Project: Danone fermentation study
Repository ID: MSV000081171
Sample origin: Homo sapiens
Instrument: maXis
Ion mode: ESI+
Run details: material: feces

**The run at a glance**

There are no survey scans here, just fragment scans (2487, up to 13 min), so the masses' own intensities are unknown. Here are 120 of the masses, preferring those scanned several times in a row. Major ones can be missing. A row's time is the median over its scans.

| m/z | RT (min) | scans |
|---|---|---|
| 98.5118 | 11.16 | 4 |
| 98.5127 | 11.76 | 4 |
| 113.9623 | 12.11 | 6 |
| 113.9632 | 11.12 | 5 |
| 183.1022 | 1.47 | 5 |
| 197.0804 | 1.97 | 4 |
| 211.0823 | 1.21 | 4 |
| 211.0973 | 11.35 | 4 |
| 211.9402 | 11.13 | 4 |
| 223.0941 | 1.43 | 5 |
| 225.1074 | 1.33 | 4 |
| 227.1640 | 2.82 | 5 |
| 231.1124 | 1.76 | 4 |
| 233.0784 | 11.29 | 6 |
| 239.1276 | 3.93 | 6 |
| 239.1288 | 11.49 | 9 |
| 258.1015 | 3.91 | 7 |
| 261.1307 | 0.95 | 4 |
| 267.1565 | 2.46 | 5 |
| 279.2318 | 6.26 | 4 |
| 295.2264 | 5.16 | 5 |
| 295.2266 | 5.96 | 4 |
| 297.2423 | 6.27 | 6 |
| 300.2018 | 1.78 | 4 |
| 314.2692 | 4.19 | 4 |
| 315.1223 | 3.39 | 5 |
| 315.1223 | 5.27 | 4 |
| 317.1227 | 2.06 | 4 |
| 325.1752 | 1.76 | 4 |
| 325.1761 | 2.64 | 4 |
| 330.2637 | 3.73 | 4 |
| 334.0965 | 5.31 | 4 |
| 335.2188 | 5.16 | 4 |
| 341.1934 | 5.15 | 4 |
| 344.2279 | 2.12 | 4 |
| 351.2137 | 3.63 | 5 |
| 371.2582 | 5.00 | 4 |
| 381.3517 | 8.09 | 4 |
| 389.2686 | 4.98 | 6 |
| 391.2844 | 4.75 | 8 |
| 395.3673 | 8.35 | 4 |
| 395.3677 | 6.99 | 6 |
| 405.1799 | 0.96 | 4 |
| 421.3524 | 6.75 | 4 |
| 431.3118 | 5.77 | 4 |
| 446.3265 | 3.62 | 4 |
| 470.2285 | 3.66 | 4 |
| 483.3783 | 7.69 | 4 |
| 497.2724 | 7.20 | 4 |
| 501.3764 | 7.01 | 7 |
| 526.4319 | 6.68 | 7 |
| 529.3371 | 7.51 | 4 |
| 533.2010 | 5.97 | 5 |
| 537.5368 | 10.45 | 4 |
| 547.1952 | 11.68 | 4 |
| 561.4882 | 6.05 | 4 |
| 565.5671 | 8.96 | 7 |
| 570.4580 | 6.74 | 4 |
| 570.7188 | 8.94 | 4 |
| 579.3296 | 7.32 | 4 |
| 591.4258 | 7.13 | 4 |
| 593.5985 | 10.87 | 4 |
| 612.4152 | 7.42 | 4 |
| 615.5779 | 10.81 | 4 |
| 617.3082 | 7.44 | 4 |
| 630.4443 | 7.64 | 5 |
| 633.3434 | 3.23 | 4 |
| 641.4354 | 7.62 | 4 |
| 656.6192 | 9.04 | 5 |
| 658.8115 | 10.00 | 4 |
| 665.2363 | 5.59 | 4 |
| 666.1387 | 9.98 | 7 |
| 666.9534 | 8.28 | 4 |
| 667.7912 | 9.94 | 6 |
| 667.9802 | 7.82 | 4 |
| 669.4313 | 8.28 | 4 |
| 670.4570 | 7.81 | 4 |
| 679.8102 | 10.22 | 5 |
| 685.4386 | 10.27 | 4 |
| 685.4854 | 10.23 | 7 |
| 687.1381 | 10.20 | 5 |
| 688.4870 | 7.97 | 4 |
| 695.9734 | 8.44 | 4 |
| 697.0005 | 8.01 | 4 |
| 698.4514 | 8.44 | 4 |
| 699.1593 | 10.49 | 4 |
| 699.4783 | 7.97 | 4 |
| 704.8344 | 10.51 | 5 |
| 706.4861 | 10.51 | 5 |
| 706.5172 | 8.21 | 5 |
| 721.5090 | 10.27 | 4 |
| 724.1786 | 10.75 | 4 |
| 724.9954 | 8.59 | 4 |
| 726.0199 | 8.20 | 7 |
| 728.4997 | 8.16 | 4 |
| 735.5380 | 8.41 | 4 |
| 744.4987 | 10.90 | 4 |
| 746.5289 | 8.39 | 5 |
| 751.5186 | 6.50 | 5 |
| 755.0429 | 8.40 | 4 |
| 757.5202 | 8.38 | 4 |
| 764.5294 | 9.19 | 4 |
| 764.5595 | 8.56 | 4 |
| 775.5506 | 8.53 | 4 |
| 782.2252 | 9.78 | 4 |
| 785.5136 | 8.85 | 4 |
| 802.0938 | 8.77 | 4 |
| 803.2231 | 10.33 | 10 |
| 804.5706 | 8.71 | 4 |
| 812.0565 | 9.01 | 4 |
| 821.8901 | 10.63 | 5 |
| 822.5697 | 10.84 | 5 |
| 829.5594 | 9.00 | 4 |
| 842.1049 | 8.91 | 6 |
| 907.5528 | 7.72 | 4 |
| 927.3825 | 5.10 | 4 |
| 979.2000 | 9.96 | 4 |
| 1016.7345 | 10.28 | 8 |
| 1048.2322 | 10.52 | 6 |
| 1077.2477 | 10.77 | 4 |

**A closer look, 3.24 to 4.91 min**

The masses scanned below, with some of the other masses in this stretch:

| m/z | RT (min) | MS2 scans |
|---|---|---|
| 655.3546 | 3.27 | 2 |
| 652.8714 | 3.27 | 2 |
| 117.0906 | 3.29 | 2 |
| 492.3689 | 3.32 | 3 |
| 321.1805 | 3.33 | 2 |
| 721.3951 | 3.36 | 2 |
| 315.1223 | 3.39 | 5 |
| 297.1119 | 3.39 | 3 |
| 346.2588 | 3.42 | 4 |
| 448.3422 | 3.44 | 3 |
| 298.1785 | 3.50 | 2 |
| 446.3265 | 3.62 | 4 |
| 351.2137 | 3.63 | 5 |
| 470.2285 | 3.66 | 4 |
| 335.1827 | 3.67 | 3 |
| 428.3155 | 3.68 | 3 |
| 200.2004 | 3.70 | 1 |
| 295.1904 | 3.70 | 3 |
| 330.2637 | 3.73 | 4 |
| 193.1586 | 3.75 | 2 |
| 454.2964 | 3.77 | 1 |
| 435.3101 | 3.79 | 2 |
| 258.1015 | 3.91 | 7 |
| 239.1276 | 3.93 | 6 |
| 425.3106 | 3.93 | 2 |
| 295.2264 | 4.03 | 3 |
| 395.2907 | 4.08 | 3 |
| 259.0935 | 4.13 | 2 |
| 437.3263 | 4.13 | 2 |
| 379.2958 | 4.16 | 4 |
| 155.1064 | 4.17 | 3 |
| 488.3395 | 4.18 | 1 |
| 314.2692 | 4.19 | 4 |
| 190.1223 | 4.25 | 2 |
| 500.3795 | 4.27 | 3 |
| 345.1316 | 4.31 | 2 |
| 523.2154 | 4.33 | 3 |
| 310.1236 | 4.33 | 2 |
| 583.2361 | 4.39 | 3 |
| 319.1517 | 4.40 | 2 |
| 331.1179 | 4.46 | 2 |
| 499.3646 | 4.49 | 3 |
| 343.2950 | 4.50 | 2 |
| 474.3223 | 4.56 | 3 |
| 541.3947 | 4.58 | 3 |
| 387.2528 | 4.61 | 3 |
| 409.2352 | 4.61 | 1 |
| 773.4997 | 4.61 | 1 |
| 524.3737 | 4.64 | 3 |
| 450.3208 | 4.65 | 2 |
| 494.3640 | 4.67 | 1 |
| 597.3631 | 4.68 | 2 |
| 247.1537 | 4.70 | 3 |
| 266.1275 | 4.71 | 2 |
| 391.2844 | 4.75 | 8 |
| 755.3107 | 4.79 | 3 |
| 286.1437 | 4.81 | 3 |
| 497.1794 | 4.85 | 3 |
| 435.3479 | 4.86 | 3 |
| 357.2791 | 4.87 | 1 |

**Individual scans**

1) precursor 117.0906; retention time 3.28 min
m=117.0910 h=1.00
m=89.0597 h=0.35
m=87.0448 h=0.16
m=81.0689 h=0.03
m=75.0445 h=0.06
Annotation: C6H13O2+; most likely C6H12O2 as [M+H]+. No structure assigned. Confidence 0.99.
Chance of each structure for C6H12O2 [M+H]+: hexanoate, CCCCCC(=O)O: 37% | 4-Methylvaleric acid, CC(C)CCC(=O)O: 7% | 2-Methylvaleric Acid, CCCC(C)C(=O)O: 4% | 2,2-dimethylbutyric acid, CCC(C)(C)C(=O)O: 3% | 2-ethylbutyric acid, CCC(CC)C(=O)O: 3% | not listed: 46%
Fragment ions: 117.0910 C6H13O2+ precursor | 89.0597 C4H9O2+ loss of C2H4 | 87.0448 C4H7O2+ loss of C2H6 | 81.0689 C6H9+ loss of 2 H2O | 75.0445 C3H7O2+ loss of C3H6

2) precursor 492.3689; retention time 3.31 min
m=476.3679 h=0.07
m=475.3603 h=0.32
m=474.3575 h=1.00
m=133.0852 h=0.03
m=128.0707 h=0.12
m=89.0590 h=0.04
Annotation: C29H50NO5+; most likely C29H49NO5 as [M+H]+. No structure assigned. Confidence 0.91. Likely class: Steroids and steroid derivatives.
Fragment ions: 474.3575 C29H48NO4+ loss of H2O | 128.0707 C6H10NO2+

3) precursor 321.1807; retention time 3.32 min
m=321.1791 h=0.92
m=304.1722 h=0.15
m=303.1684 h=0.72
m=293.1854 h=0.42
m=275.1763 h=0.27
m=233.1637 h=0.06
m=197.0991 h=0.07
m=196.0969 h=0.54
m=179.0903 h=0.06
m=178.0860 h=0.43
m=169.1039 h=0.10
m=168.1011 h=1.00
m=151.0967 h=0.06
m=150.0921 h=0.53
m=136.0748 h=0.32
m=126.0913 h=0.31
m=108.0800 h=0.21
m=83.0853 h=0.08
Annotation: C17H25N2O4+; most likely C17H24N2O4 as [M+H]+. No structure assigned. Confidence 0.91.
Fragment ions: 321.1791 C17H25N2O4+ precursor | 293.1854 C16H25N2O3+ loss of CO | 233.1637 C14H21N2O+ loss of C3H4O3 | 196.0969 C10H14NO3+ | 178.0860 C10H12NO2+ | 168.1011 C9H14NO2+ | 136.0748 C8H10NO+ | 126.0913 C7H12NO+ | 108.0800 C7H10N+ | 83.0853 C6H11+

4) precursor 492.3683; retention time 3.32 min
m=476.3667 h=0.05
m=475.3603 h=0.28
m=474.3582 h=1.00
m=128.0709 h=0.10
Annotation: C29H50NO5+; most likely C29H49NO5 as [M+H]+. No structure assigned. Confidence 0.91.
Fragment ions: 474.3582 C29H48NO4+ loss of H2O | 128.0709 C6H10NO2+

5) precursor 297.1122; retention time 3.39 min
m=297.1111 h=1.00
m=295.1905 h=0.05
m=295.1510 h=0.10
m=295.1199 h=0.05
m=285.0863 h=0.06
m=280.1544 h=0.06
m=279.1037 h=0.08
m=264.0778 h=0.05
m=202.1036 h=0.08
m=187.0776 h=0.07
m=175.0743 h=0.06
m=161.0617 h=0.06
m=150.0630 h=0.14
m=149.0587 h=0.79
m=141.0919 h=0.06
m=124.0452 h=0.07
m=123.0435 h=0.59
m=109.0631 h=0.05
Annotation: Ion formula C18H17O4+; adduct and structure open. Confidence 0.93.
Fragment ions: 297.1111 C18H17O4+ precursor | 175.0743 C11H11O2+ | 149.0587 C9H9O2+ | 123.0435 C7H7O2+

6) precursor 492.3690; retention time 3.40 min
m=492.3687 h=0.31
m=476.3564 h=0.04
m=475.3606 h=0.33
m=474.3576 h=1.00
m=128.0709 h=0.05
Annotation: C29H50NO5+; most likely C29H49NO5 as [M+H]+. No structure assigned. Confidence 0.90.
Fragment ions: 492.3687 C29H50NO5+ precursor | 474.3576 C29H48NO4+ loss of H2O | 128.0709 C6H10NO2+

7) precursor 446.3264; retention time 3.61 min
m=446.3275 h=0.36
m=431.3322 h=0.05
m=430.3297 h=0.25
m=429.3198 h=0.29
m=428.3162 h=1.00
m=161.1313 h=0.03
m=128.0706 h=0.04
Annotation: Ion formula C27H44NO4+; adduct and structure open. Confidence 0.99. Likely class: Steroids and steroid derivatives.
Fragment ions: 446.3275 C27H44NO4+ precursor | 428.3162 C27H42NO3+ loss of H2O

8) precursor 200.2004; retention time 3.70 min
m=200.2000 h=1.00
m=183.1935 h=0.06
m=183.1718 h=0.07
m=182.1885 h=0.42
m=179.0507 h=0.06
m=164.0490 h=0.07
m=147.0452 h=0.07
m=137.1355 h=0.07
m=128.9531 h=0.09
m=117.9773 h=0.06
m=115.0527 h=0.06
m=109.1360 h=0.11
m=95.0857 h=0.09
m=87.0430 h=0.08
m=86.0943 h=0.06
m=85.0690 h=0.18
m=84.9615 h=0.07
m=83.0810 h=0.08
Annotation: Ion formula C12H26NO+; adduct and structure open. A better scan would help confirm this.

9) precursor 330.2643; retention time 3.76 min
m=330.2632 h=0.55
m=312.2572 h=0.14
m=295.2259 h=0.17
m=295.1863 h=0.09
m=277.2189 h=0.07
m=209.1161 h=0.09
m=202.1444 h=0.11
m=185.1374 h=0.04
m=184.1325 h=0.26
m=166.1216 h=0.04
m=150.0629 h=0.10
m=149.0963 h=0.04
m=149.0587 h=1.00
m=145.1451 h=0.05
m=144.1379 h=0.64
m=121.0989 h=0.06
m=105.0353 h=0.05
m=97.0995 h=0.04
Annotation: Ion formula C18H36NO4+; adduct and structure open. Confidence 0.96.
Fragment ions: 330.2632 C18H36NO4+ precursor | 295.2259 C18H31O3+ loss of H2O + NH3 | 184.1325 C10H18NO2+ | 149.0587 C9H9O2+ | 144.1379 C8H18NO+

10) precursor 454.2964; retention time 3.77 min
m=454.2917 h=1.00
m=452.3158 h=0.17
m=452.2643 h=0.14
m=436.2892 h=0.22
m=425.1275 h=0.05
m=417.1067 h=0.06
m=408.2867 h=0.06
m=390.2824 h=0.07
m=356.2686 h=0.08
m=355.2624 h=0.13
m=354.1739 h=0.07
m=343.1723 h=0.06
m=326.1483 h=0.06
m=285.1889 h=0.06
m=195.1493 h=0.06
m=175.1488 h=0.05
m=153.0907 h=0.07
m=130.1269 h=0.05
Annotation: By mass alone: 153.0907 C9H13O2+.

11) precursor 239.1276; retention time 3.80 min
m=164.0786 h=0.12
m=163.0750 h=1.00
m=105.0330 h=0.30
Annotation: C13H19O4+; most likely C13H18O4 as [M+H]+. No structure assigned. Confidence 1.00.
Fragment ions: 163.0750 C10H11O2+ loss of C3H8O2 | 105.0330 C7H5O+

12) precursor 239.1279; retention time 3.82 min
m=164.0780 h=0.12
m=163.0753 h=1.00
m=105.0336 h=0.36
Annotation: C13H19O4+; most likely C13H18O4 as [M+H]+. No structure assigned. Confidence 1.00.
Fragment ions: 163.0753 C10H11O2+ loss of C3H8O2 | 105.0336 C7H5O+

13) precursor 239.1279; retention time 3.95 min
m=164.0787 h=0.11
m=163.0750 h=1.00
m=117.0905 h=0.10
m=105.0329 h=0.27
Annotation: C13H19O4+; most likely C13H18O4 as [M+H]+. No structure assigned. Confidence 1.00. Likely class: Benzene and substituted derivatives.
Fragment ions: 163.0750 C10H11O2+ loss of C3H8O2 | 117.0905 C6H13O2+ | 105.0329 C7H5O+

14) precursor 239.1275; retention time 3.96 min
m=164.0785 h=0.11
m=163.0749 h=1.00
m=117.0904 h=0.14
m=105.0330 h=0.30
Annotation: C13H19O4+; most likely C13H18O4 as [M+H]+. No structure assigned. Confidence 1.00.
Fragment ions: 163.0749 C10H11O2+ loss of C3H8O2 | 117.0904 C6H13O2+ | 105.0330 C7H5O+

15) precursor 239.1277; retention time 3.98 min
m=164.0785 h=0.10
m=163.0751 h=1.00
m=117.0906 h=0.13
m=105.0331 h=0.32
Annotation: C13H19O4+; most likely C13H18O4 as [M+H]+. No structure assigned. Confidence 1.00. Likely class: Benzene and substituted derivatives.
Fragment ions: 163.0751 C10H11O2+ loss of C3H8O2 | 117.0906 C6H13O2+ | 105.0331 C7H5O+

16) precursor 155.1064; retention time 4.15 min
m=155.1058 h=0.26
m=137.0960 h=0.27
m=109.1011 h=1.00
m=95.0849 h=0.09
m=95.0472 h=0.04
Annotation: C9H15O2+; most likely C9H14O2 as [M+H]+. No structure assigned. Confidence 0.98.
Chance of each structure for C9H14O2 [M+H]+: 2-nonen-4-olide, CCCCCC1C=CC(=O)O1: 43% | 2-butan-2-yl-2,3-dihydropyran-6-one, CCC(C)C1CC=CC(=O)O1: 5% | 2-butyl-3-methyl-2H-furan-5-one, CCCCC1OC(=O)C=C1C: 3% | not listed: 49%
Fragment ions: 155.1058 C9H15O2+ precursor | 137.0960 C9H13O+ loss of H2O | 109.1011 C8H13+ loss of CH2O2 | 95.0849 C7H11+ loss of C2H4O2

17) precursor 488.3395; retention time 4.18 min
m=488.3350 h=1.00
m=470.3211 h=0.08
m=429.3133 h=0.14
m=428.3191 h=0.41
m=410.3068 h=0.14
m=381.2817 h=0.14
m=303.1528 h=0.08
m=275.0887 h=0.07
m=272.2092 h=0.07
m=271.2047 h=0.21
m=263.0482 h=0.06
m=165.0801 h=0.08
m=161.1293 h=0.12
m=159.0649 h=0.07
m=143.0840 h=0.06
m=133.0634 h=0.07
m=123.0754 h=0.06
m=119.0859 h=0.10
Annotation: By mass alone: 159.0649 C7H11O4+.

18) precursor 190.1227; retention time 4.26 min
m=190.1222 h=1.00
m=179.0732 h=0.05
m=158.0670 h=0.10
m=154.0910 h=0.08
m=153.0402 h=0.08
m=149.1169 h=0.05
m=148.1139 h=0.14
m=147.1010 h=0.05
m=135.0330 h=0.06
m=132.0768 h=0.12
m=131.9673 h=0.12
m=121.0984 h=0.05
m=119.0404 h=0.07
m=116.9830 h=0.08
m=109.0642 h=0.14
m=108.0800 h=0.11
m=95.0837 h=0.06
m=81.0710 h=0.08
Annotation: Tentative composition C12H16NO+. A better scan would help confirm this.

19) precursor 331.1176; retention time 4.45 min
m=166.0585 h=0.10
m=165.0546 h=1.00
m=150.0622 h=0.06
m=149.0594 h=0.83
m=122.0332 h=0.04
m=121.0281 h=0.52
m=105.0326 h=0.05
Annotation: Ion formula C18H19O6+; adduct and structure open. Confidence 0.98.
Fragment ions: 165.0546 C9H9O3+ | 149.0594 C9H9O2+ | 121.0281 C7H5O2+ | 105.0326 C7H5O+

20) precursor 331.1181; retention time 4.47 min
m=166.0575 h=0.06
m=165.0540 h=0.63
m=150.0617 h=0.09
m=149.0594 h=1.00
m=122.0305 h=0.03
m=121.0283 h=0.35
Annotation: C18H19O6+; most likely C18H18O6 as [M+H]+. No structure assigned. Confidence 0.95. Likely class: Benzene and substituted derivatives.
Chance of each structure for C18H18O6 [M+H]+: O=C(OCCOCCOC(=O)c1ccc(O)cc1)c1ccccc1 (in silico): 15% | O=C(OCCOCCOC(=O)c1ccccc1O)c1ccccc1 (in silico): 3% | not listed: 82%
Fragment ions: 165.0540 C9H9O3+ | 149.0594 C9H9O2+ | 121.0283 C7H5O2+

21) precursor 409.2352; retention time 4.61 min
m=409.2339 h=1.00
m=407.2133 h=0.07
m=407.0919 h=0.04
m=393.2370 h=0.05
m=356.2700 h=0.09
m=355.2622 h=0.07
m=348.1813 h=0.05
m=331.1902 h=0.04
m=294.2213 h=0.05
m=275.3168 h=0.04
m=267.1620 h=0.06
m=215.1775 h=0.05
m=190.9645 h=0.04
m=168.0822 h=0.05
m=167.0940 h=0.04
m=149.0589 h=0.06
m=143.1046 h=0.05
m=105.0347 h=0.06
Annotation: Ion formula C24H34NaO4+; adduct and structure open. Another ion of the same compound would help confirm this.

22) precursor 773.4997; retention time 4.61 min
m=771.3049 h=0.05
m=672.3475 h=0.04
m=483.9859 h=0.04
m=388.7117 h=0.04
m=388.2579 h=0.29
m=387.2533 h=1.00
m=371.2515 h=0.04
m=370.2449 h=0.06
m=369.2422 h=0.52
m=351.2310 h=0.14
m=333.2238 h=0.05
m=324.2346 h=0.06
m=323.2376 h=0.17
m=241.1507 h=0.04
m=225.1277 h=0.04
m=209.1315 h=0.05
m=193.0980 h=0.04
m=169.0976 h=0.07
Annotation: Ion formula C48H69O8+; adduct and structure open. Confidence 0.93.
Fragment ions: 387.2533 C24H35O4+ | 369.2422 C24H33O3+ | 351.2310 C24H31O2+ | 225.1277 C16H17O+ | 209.1315 C16H17+

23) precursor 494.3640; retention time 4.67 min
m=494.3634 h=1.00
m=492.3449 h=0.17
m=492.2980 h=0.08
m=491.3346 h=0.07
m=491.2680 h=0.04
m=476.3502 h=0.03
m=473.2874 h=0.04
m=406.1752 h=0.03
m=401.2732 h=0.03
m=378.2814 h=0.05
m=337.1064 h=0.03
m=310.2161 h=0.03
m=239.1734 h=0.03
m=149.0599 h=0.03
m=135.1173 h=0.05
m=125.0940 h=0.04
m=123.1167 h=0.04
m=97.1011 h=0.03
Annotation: By mass alone: 123.1167 C9H15+, 97.1011 C7H13+.

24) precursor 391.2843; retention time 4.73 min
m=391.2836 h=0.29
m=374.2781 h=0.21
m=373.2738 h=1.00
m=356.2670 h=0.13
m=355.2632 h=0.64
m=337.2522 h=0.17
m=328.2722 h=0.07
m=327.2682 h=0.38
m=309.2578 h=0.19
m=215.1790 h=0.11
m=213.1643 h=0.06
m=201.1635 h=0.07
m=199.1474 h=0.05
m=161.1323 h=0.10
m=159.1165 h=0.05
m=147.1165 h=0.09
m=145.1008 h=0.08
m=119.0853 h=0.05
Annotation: Tentative: 12-Ketolithocholic acid (C24H38O4, [M+H]+), CC(CCC(=O)O)C1CCC2C3CCC4CC(O)CCC4(C)C3CC(=O)C12C, or a close isomer.
Fragment ions: 391.2836 C24H39O4+ precursor | 373.2738 C24H37O3+ loss of H2O | 355.2632 C24H35O2+ loss of 2 H2O | 337.2522 C24H33O+ loss of 3 H2O | 327.2682 C23H35O+ loss of CH2O2 + H2O | 309.2578 C23H33+ | 215.1790 C16H23+ | 213.1643 C16H21+ | 201.1635 C15H21+ | 199.1474 C15H19+ | 161.1323 C12H17+ | 159.1165 C12H15+ | 147.1165 C11H15+ | 145.1008 C11H13+ | 119.0853 C9H11+

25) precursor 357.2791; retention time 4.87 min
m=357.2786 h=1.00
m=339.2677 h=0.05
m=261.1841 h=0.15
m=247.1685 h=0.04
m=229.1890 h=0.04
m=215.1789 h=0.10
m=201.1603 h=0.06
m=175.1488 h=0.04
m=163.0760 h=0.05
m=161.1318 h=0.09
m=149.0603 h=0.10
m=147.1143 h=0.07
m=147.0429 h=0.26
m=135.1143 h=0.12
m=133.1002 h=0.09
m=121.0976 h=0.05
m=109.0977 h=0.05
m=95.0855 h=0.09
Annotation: Ion formula C24H37O2+; adduct and structure open. Confidence 0.90.
Fragment ions: 339.2677 C24H35O+ loss of H2O | 261.1841 C17H25O2+ loss of C7H12 | 247.1685 C16H23O2+ | 215.1789 C16H23+ | 161.1318 C12H17+ | 149.0603 C9H9O2+ | 147.0429 C9H7O2+ | 133.1002 C10H13+ | 95.0855 C7H11+

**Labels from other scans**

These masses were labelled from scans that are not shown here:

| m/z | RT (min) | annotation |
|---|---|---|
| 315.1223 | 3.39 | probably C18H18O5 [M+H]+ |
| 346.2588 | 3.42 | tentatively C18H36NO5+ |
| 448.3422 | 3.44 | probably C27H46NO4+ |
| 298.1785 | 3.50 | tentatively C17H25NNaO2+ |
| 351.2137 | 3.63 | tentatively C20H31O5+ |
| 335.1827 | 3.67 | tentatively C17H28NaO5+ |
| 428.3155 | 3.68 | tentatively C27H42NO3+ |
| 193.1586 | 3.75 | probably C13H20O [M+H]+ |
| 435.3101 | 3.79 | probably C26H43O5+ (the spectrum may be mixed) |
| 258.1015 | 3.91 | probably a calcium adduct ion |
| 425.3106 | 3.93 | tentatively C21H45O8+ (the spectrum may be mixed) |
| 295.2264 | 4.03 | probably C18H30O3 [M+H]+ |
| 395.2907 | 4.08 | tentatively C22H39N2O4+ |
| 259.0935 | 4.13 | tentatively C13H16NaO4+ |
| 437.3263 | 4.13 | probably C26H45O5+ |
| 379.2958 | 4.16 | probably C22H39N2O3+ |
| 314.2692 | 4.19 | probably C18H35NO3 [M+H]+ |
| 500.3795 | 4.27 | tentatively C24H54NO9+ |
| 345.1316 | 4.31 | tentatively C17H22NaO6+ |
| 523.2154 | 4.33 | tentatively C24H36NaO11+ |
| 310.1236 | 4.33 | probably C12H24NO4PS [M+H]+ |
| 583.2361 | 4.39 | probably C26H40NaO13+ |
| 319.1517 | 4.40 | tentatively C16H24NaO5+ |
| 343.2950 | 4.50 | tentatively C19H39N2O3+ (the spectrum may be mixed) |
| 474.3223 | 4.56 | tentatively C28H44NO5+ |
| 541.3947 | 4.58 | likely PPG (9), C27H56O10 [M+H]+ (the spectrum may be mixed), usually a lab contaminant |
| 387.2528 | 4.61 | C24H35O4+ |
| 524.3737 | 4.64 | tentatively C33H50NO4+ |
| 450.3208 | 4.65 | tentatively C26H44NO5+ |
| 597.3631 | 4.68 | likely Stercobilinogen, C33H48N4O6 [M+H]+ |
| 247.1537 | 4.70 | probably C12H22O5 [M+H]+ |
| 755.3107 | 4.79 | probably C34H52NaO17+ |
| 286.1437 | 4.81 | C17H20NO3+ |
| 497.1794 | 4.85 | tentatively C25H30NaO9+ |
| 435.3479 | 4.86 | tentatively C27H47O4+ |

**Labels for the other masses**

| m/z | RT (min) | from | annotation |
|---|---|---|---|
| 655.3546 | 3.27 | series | likely a PEG-type polymer or detergent, one of a series 44.026 Da apart in neutral mass |
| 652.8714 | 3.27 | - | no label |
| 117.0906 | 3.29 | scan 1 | probably C6H12O2 [M+H]+ |
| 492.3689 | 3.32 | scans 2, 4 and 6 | probably C29H49NO5 [M+H]+ |
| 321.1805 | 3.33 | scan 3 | probably C17H24N2O4 [M+H]+ |
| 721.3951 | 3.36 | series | likely a PEG-type polymer or detergent, one of a series 44.026 Da apart in neutral mass |
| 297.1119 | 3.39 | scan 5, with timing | probably [M+H-H2O]+ of the molecule that gives 315.1223 (C18H18O5) |
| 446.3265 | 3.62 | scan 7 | C27H44NO4+ |
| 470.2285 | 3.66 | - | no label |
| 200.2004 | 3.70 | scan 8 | probably C12H26NO+ |
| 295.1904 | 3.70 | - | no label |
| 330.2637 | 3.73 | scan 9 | C18H36NO4+ |
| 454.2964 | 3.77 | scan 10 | no label |
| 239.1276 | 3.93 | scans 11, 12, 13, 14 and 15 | probably C13H18O4 [M+H]+ |
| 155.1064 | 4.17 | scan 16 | probably C9H14O2 [M+H]+ |
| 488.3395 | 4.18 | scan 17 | no label |
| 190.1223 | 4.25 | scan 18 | tentatively C12H16NO+ |
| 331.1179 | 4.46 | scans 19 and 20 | probably C18H18O6 [M+H]+ |
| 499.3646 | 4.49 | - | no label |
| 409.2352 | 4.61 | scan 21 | probably C24H34NaO4+ |
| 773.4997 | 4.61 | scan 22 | C48H69O8+ |
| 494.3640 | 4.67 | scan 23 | no label |
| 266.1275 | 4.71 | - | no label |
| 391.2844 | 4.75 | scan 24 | tentatively 12-Ketolithocholic acid or an isomer, C24H38O4 [M+H]+ |
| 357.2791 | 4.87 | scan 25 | C24H37O2+ |

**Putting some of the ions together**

- At 3.39 min, 2 masses probably come from one molecule, C18H18O5: 315.1223 [M+H]+ and 297.1119 [M+H-H2O]+.